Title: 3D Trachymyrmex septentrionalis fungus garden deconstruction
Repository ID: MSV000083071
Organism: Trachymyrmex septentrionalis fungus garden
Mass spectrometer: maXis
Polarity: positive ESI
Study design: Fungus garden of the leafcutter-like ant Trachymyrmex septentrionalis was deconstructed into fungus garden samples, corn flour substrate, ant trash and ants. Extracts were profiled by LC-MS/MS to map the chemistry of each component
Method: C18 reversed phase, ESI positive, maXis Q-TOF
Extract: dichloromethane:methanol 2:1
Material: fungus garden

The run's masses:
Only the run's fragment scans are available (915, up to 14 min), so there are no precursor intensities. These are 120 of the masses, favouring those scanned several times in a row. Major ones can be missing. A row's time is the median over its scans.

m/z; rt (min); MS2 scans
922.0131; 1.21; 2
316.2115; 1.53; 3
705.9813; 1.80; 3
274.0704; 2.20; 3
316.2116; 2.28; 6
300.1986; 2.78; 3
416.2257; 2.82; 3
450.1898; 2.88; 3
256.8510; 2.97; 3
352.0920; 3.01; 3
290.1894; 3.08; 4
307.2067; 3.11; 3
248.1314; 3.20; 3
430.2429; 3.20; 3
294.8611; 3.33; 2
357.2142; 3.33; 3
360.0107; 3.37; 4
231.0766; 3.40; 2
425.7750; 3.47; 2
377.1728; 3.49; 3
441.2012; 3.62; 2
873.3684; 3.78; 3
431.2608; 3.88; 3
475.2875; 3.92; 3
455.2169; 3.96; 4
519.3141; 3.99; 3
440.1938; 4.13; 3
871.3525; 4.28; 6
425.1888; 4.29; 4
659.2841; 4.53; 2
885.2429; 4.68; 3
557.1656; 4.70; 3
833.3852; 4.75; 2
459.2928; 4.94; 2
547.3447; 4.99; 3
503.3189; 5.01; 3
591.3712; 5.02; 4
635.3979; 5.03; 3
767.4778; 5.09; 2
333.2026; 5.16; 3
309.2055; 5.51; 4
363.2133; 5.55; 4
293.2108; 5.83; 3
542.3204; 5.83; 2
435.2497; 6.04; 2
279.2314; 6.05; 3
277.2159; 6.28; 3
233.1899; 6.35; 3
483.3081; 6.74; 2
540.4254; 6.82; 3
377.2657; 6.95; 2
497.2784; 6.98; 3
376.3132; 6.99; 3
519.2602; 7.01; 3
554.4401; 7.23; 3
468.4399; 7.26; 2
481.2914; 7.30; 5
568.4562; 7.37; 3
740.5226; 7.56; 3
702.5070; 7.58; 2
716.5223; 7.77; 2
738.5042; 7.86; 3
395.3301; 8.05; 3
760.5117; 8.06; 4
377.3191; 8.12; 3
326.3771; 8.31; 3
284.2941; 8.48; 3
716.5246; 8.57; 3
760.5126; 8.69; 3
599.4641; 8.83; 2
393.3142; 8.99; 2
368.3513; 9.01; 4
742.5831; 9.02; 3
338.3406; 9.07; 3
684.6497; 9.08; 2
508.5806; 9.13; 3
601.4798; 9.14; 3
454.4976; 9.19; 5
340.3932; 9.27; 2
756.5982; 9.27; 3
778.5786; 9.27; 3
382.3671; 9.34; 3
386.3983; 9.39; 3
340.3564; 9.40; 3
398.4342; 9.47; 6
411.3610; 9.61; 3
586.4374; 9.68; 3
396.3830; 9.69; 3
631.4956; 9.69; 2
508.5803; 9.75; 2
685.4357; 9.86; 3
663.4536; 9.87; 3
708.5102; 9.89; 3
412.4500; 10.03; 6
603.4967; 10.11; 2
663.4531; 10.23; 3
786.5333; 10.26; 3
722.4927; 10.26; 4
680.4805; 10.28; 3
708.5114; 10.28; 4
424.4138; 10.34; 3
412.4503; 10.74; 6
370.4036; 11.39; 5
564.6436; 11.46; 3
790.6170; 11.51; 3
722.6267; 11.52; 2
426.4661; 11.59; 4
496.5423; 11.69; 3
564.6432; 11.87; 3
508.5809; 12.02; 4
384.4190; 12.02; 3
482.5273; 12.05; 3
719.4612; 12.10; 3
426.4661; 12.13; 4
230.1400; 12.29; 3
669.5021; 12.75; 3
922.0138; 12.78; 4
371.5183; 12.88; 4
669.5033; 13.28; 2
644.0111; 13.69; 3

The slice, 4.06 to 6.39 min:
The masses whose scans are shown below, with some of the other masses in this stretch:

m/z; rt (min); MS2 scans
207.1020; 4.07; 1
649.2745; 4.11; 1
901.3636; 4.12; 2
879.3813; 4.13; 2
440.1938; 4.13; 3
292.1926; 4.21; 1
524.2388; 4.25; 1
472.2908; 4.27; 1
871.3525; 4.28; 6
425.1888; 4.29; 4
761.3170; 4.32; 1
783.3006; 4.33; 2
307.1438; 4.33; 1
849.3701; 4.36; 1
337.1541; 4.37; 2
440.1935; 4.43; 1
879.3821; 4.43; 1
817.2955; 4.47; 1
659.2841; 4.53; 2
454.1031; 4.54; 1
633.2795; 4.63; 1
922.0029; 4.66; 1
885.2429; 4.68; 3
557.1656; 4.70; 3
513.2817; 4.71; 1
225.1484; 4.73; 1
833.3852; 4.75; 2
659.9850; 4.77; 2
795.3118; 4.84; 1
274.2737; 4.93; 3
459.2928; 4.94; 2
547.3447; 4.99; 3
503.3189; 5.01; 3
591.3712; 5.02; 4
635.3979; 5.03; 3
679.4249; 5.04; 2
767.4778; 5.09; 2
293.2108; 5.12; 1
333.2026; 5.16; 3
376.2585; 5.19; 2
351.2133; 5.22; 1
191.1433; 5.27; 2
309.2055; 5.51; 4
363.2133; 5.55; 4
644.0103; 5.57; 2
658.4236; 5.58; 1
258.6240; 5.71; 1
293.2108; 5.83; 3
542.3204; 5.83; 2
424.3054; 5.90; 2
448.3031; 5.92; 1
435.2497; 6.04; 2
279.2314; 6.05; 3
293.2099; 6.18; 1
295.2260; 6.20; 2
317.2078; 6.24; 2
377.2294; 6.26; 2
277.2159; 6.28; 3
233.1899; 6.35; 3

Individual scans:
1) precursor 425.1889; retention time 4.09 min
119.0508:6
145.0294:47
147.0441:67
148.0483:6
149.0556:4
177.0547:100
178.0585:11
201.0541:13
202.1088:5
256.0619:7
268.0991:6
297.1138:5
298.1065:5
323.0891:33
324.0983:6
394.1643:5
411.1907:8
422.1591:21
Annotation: Formula: undetermined. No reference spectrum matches.

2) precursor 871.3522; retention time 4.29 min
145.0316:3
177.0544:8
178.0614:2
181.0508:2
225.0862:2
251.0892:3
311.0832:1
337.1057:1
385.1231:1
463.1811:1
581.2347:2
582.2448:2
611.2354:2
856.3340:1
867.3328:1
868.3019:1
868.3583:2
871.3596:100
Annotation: Tentative composition C47H52N4NaO11+. This ion alone may not settle the call.
Fragment ions:
  871.3596 C47H52N4NaO11+ precursor
  856.3340 C46H49N4NaO11+•
  225.0862 C8H14N2NaO4+
  178.0614 C8H8N3O2+
  177.0544 C10H9O3+

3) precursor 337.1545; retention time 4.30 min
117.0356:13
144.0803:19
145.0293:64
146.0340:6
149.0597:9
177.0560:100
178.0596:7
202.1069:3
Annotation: [M+H]+ of C20H20N2O3, probably COc1cc(C=CC(=O)NCCc2c[nH]c3ccccc23)ccc1O.
Candidates for C20H20N2O3 [M+H]+, with the chance of each:
  COc1cc(C=CC(=O)NCCc2c[nH]c3ccccc23)ccc1O, p=74%
  none of these, p=26%
Fragment ions:
  177.0560 C10H9O3+ feruloyl acylium
  149.0597 C9H9O2+ (piece *C=Cc1ccc(O)c(OC)c1)
  145.0293 C9H5O2+
  144.0803 C10H10N+ (piece *CCc1c[nH]c2ccccc12)

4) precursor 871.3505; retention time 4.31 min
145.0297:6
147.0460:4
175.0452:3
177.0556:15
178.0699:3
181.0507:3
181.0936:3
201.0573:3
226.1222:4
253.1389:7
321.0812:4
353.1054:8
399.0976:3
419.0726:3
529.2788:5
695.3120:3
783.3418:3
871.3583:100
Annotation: Tentative composition C47H52N4NaO11+. This ion alone may not settle the call.
Fragment ions:
  871.3583 C47H52N4NaO11+ precursor
  253.1389 C9H21N2O6+
  181.0936 C4H13N4O4+
  177.0556 C10H9O3+
  145.0297 C9H5O2+

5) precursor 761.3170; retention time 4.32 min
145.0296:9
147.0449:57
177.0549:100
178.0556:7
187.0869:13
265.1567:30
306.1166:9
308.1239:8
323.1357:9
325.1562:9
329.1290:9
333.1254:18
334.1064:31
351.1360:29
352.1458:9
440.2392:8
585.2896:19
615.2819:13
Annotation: Precursor loses C6H8O6 to 585.2896. Formula: undetermined. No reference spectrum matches.

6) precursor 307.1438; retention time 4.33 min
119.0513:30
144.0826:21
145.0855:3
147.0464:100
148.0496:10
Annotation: The ion is C19H19N2O2+. A better scan would help confirm this. Some main peaks are unassigned, so the spectrum may be mixed.

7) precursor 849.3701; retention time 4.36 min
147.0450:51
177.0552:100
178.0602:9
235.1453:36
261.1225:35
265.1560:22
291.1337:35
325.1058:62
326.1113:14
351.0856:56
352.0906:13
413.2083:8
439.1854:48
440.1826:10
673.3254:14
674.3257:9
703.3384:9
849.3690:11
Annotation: C47H53N4O11+; most likely C47H52N4O11 as [M+H]+. No structure assigned.
Fragment ions:
  849.3690 C47H53N4O11+ precursor
  440.1826 C23H26N3O6+
  413.2083 C23H29N2O5+
  325.1058 C14H17N2O7+
  291.1337 C15H19N2O4+
  265.1560 C14H21N2O3+
  261.1225 C14H17N2O3+
  235.1453 C13H19N2O2+
  177.0552 C10H9O3+
  147.0450 C9H7O2+

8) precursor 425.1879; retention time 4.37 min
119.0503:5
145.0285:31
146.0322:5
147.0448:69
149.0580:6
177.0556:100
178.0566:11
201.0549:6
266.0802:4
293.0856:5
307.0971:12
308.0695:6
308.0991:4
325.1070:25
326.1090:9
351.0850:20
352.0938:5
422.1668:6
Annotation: Formula: undetermined. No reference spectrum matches.

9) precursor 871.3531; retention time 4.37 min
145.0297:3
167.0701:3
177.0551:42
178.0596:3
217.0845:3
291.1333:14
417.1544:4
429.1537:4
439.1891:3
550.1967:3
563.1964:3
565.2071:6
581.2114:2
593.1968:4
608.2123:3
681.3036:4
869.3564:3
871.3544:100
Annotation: Comes out with scan 7, and together they fit one molecule, C47H52N4O11, as [M+H]+ there and [M+Na]+ here. That would make the ion C47H52N4NaO11+.
Fragment ions:
  871.3544 C47H52N4NaO11+ precursor
  217.0845 C11H14NaO3+
  177.0551 C10H9O3+
  167.0701 C9H11O3+
  145.0297 C9H5O2+

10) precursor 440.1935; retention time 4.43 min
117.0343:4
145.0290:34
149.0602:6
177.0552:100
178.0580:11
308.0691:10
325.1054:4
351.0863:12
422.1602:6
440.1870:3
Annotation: Formula: undetermined. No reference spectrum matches.

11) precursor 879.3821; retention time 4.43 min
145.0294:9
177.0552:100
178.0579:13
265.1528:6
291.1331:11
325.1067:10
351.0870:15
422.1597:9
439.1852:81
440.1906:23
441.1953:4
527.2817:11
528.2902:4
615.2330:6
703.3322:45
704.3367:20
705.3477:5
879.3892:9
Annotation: Tentative composition C48H55N4O12+.
Fragment ions:
  879.3892 C48H55N4O12+ precursor
  177.0552 C10H9O3+
  145.0294 C9H5O2+

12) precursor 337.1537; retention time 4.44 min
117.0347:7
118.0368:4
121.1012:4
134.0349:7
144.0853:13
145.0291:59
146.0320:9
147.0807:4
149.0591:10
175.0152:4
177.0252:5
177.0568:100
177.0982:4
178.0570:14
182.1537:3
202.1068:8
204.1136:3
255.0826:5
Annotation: [M+H]+ of C20H20N2O3, probably COc1cc(C=CC(=O)NCCc2c[nH]c3ccccc23)ccc1O.
Candidates for C20H20N2O3 [M+H]+, with the chance of each:
  COc1cc(C=CC(=O)NCCc2c[nH]c3ccccc23)ccc1O, p=72%
  none of these, p=28%
Fragment ions:
  255.0826 C19H11O+
  177.0568 C13H7N+•
  145.0291 C9H5O2+
  121.1012 C9H13+
  117.0347 C8H5O+

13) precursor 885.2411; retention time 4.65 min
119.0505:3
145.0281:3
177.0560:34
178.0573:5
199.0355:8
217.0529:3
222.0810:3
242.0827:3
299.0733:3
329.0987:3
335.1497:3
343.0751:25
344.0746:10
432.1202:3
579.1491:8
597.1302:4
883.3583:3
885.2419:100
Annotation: COc1cc(C=CC(=O)OCC2OC(COC(C)=O)(OC3OC(COC(C)=O)C(OC(C)=O)C(O)C3OC(C)=O)C(OC(=O)C=Cc3ccc(O)c(OC)c3)C2O)ccc1O or a close isomer (C40H46O21, [M+Na]+). Likely class: Carboxylic acids and derivatives. A better scan would help confirm this.
Candidates for C40H46O21 [M+Na]+, with the chance of each:
  COc1cc(C=CC(=O)OCC2OC(COC(C)=O)(OC3OC(COC(C)=O)C(OC(C)=O)C(O)C3OC(C)=O)C(OC(=O)C=Cc3ccc(O)c(OC)c3)C2O)ccc1O, p=16%
  COc1cc(C=CC(=O)OCC2OC(COC(C)=O)(OC3OC(COC(C)=O)C(O)C(OC(C)=O)C3OC(C)=O)C(OC(=O)C=Cc3ccc(O)c(OC)c3)C2O)ccc1O, p=9%
  COc1cc(C=CC(=O)OCC2OC(COC(C)=O)(OC3OC(COC(C)=O)C(OC(C)=O)C(OC(C)=O)C3O)C(OC(=O)C=Cc3ccc(O)c(OC)c3)C2O)ccc1O, p=5%
  COc1cc(C=CC(=O)OCC2OC(CO)(OC3OC(COC(C)=O)C(OC(C)=O)C(O)C3OC(C)=O)C(OC(=O)C=Cc3ccc(OC(C)=O)c(OC)c3)C2O)ccc1O (in silico), p=4%
  none of these, p=66%
Fragment ions:
  885.2419 C40H46NaO21+ precursor
  177.0560 C10H9O3+
  145.0281 C9H5O2+
  119.0505 C8H7O+

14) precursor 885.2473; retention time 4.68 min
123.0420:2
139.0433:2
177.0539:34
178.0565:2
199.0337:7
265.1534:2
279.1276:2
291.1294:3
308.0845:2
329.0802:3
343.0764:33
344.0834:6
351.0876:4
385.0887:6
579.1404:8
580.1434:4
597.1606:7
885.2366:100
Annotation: COc1cc(C=CC(=O)OCC2OC(COC(C)=O)(OC3OC(COC(C)=O)C(OC(C)=O)C(O)C3OC(C)=O)C(OC(=O)C=Cc3ccc(O)c(OC)c3)C2O)ccc1O or a close isomer (C40H46O21, [M+Na]+). Likely class: Carboxylic acids and derivatives.
Candidates for C40H46O21 [M+Na]+, with the chance of each:
  COc1cc(C=CC(=O)OCC2OC(COC(C)=O)(OC3OC(COC(C)=O)C(OC(C)=O)C(O)C3OC(C)=O)C(OC(=O)C=Cc3ccc(O)c(OC)c3)C2O)ccc1O, p=17%
  COc1cc(C=CC(=O)OCC2OC(COC(C)=O)(OC3OC(COC(C)=O)C(O)C(OC(C)=O)C3OC(C)=O)C(OC(=O)C=Cc3ccc(O)c(OC)c3)C2O)ccc1O, p=10%
  COc1cc(C=CC(=O)OCC2OC(COC(C)=O)(OC3OC(COC(C)=O)C(OC(C)=O)C(OC(C)=O)C3O)C(OC(=O)C=Cc3ccc(O)c(OC)c3)C2O)ccc1O, p=6%
  COc1cc(C=CC(=O)OCC2OC(CO)(OC3OC(COC(C)=O)C(OC(C)=O)C(O)C3OC(C)=O)C(OC(=O)C=Cc3ccc(OC(C)=O)c(OC)c3)C2O)ccc1O (in silico), p=4%
  none of these, p=63%
Fragment ions:
  885.2366 C40H46NaO21+ precursor
  351.0876 C20H15O6+
  177.0539 C8H10NaO3+
  123.0420 C5H8NaO2+

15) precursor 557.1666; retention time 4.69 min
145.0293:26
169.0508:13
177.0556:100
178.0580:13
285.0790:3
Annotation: The ion is C28H29O12+. Likely class: Cinnamic acids and derivatives.
Fragment ions:
  177.0556 C10H9O3+
  169.0508 C8H9O4+
  145.0293 C9H5O2+

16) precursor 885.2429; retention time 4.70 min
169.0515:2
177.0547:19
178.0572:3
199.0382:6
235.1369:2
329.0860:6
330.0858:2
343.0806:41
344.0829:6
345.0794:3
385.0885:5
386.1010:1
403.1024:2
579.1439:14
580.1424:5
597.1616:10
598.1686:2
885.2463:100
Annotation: COc1cc(C=CC(=O)OCC2OC(COC(C)=O)(OC3OC(COC(C)=O)C(OC(C)=O)C(O)C3OC(C)=O)C(OC(=O)C=Cc3ccc(O)c(OC)c3)C2O)ccc1O or a close isomer (C40H46O21, [M+Na]+). Likely class: Carboxylic acids and derivatives.
Candidates for C40H46O21 [M+Na]+, with the chance of each:
  COc1cc(C=CC(=O)OCC2OC(COC(C)=O)(OC3OC(COC(C)=O)C(OC(C)=O)C(O)C3OC(C)=O)C(OC(=O)C=Cc3ccc(O)c(OC)c3)C2O)ccc1O, p=17%
  COc1cc(C=CC(=O)OCC2OC(COC(C)=O)(OC3OC(COC(C)=O)C(O)C(OC(C)=O)C3OC(C)=O)C(OC(=O)C=Cc3ccc(O)c(OC)c3)C2O)ccc1O, p=10%
  COc1cc(C=CC(=O)OCC2OC(COC(C)=O)(OC3OC(COC(C)=O)C(OC(C)=O)C(OC(C)=O)C3O)C(OC(=O)C=Cc3ccc(O)c(OC)c3)C2O)ccc1O, p=6%
  COc1cc(C=CC(=O)OCC2OC(CO)(OC3OC(COC(C)=O)C(OC(C)=O)C(O)C3OC(C)=O)C(OC(=O)C=Cc3ccc(OC(C)=O)c(OC)c3)C2O)ccc1O (in silico), p=4%
  none of these, p=63%
Fragment ions:
  885.2463 C40H46NaO21+ precursor
  199.0382 C10H8NaO3+
  177.0547 C10H9O3+

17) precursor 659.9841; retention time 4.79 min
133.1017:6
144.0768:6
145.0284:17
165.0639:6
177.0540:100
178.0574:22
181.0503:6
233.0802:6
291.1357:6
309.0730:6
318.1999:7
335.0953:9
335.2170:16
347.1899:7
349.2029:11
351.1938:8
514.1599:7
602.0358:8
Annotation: Fragments with one fitting formula: 144.0768 C5H10N3O2+, 133.1017 C10H13+. Formula: undetermined. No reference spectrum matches.

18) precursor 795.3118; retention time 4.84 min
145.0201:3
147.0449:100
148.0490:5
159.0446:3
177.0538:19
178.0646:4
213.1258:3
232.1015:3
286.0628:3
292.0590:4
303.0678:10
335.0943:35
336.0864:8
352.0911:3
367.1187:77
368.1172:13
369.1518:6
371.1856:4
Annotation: Tentative composition C44H47N2O12+.
Fragment ions:
  371.1856 C22H27O5+
  368.1172 C23H16N2O3+•
  367.1187 C21H19O6+
  336.0864 C19H14NO5+
  147.0449 C9H7O2+

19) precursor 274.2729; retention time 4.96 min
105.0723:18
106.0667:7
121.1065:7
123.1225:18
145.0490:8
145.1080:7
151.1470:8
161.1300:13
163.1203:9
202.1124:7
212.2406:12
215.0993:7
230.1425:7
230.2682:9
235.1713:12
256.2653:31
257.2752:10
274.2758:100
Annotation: Tentative composition C16H36NO2+.

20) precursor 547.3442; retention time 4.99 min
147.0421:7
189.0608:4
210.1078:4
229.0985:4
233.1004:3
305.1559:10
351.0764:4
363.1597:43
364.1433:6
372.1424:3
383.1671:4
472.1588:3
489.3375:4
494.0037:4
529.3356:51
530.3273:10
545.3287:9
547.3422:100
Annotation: Precursor loses H2O to 529.3356. Formula: undetermined. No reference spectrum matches.

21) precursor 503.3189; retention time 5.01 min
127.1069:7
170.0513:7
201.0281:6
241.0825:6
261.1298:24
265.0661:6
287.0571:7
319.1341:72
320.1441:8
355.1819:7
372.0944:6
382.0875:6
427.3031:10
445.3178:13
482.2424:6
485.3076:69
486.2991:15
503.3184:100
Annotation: Tentative composition C24H48NaO9+. A better scan would help confirm this.

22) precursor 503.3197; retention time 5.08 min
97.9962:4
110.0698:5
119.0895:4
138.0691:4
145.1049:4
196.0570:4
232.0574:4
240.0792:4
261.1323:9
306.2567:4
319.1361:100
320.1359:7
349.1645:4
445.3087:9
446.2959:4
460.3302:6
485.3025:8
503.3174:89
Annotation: Tentative composition C24H48NaO9+. A better scan would help confirm this.
Fragment ions:
  503.3174 C24H48NaO9+ precursor
  319.1361 C12H24NaO8+
  261.1323 C10H22NaO6+

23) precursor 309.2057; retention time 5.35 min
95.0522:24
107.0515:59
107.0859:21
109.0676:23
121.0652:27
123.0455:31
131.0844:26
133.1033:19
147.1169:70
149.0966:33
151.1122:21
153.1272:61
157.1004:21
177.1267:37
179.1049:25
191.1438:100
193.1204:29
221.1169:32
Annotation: The ion is C18H29O4+.
Fragment ions:
  221.1169 C13H17O3+
  191.1438 C13H19O+
  153.1272 C10H17O+
  151.1122 C10H15O+
  149.0966 C10H13O+
  147.1169 C11H15+
  123.0455 C7H7O2+
  121.0652 C8H9O+
  107.0859 C8H11+

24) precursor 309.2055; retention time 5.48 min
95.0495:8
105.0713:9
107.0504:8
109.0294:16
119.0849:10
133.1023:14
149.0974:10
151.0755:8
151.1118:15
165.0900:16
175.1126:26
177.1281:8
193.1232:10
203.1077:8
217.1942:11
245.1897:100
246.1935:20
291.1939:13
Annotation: The ion is C18H29O4+.
Fragment ions:
  245.1897 C17H25O+
  193.1232 C12H17O2+
  177.1281 C12H17O+
  175.1126 C12H15O+
  151.1118 C10H15O+
  151.0755 C9H11O2+
  149.0974 C10H13O+
  133.1023 C10H13+
  119.0849 C9H11+
  109.0294 C6H5O2+
  107.0504 C7H7O+
  105.0713 C8H9+
  95.0495 C6H7O+

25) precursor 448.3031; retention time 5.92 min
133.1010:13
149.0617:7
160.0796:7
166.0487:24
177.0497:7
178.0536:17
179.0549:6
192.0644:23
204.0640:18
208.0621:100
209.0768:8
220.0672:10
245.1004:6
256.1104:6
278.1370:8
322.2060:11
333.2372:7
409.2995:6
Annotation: Fragments with one fitting formula: 133.1010 C10H13+. Formula: undetermined. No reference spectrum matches.

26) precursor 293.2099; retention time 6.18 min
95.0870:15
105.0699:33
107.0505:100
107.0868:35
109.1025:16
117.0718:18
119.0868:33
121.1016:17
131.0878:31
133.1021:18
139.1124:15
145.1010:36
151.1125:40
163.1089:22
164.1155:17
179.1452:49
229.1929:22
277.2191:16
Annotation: Tentative composition C18H29O3+. A better scan would help confirm this.
Fragment ions:
  151.1125 C10H15O+
  145.1010 C11H13+
  139.1124 C9H15O+
  133.1021 C10H13+
  121.1016 C9H13+
  119.0868 C9H11+
  109.1025 C8H13+
  107.0868 C8H11+
  107.0505 C7H7O+
  105.0699 C8H9+

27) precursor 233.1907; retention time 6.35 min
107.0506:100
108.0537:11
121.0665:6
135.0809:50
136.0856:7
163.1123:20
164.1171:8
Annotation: The ion is C16H25O+.
Fragment ions:
  163.1123 C11H15O+
  135.0809 C9H11O+
  107.0506 C7H7O+

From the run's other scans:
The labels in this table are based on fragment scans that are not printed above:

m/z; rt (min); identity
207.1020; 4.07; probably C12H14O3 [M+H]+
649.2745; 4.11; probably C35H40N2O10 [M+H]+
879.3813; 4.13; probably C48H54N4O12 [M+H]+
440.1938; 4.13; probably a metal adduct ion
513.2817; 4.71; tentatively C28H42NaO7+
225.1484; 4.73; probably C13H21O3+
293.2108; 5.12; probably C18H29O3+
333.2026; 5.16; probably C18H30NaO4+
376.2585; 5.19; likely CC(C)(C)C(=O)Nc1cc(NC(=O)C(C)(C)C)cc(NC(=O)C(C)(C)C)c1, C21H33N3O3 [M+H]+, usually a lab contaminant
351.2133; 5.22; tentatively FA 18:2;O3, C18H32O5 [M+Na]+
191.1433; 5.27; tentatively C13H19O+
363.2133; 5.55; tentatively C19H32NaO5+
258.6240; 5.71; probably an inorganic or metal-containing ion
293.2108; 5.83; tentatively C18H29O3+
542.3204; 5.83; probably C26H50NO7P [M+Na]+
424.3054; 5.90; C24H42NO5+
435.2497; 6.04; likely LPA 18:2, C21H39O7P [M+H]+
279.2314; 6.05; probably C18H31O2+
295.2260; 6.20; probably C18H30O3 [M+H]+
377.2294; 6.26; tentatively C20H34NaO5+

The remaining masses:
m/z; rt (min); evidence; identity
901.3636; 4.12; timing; probably [M+Na]+ of the molecule that gives 879.3813 (C48H54N4O12)
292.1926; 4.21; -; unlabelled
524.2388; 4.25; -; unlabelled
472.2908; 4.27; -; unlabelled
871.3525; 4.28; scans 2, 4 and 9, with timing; probably [M+Na]+ of the molecule that gives 849.3701 (C47H52N4O11)
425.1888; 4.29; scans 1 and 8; unlabelled
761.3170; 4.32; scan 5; unlabelled
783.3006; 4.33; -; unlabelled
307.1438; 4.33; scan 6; probably C19H19N2O2+ (the spectrum may be mixed)
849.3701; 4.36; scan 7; probably C47H52N4O11 [M+H]+
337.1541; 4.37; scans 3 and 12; likely COc1cc(C=CC(=O)NCCc2c[nH]c3ccccc23)ccc1O, C20H20N2O3 [M+H]+
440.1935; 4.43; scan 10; unlabelled
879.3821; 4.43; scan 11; tentatively C48H55N4O12+
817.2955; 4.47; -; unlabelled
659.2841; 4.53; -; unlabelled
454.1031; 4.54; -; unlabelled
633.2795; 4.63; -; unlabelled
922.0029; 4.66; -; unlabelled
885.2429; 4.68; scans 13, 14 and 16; likely COc1cc(C=CC(=O)OCC2OC(COC(C)=O)(OC3OC(COC(C)=O)C(OC(C)=O)C(O)C3OC(C)=O)C(OC(=O)C=Cc3ccc(O)c(OC)c3)C2O)ccc1O or an isomer, C40H46O21 [M+Na]+
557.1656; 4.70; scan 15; C28H29O12+
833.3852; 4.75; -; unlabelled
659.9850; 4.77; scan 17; unlabelled
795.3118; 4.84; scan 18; tentatively C44H47N2O12+
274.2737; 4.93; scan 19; tentatively C16H36NO2+
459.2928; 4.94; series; likely an ethoxylated polymer, one of a series with steps of C2H4O
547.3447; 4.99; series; likely an ethoxylated polymer, one of a series with steps of C2H4O
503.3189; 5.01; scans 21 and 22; tentatively C24H48NaO9+, in a PEG-type series, so probably a contaminant
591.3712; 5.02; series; likely an ethoxylated polymer, one of a series with steps of C2H4O
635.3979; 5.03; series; likely an ethoxylated polymer, one of a series with steps of C2H4O
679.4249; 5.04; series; likely an ethoxylated polymer, one of a series with steps of C2H4O
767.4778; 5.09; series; likely an ethoxylated polymer, one of a series with steps of C2H4O
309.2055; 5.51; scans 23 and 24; C18H29O4+
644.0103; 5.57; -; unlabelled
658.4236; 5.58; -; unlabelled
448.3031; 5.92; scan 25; unlabelled
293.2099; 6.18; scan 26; tentatively C18H29O3+
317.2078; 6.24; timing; probably [M+Na]+ of the molecule that gives 295.2260 (C18H30O3)
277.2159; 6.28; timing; probably [M+H-H2O]+ of the molecule that gives 295.2260 (C18H30O3)
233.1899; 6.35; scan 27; C16H25O+

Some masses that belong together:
- At 4.13 min, 2 masses probably come from one molecule, C48H54N4O12: 879.3813 [M+H]+ and 901.3636 [M+Na]+.
- At 4.36 min, 2 masses probably come from one molecule, C47H52N4O11: 849.3701 [M+H]+ and 871.3525 [M+Na]+.
- At 6.20 min, 3 masses probably come from one molecule, C18H30O3: 295.2260 [M+H]+, 317.2078 [M+Na]+ and 277.2159 [M+H-H2O]+.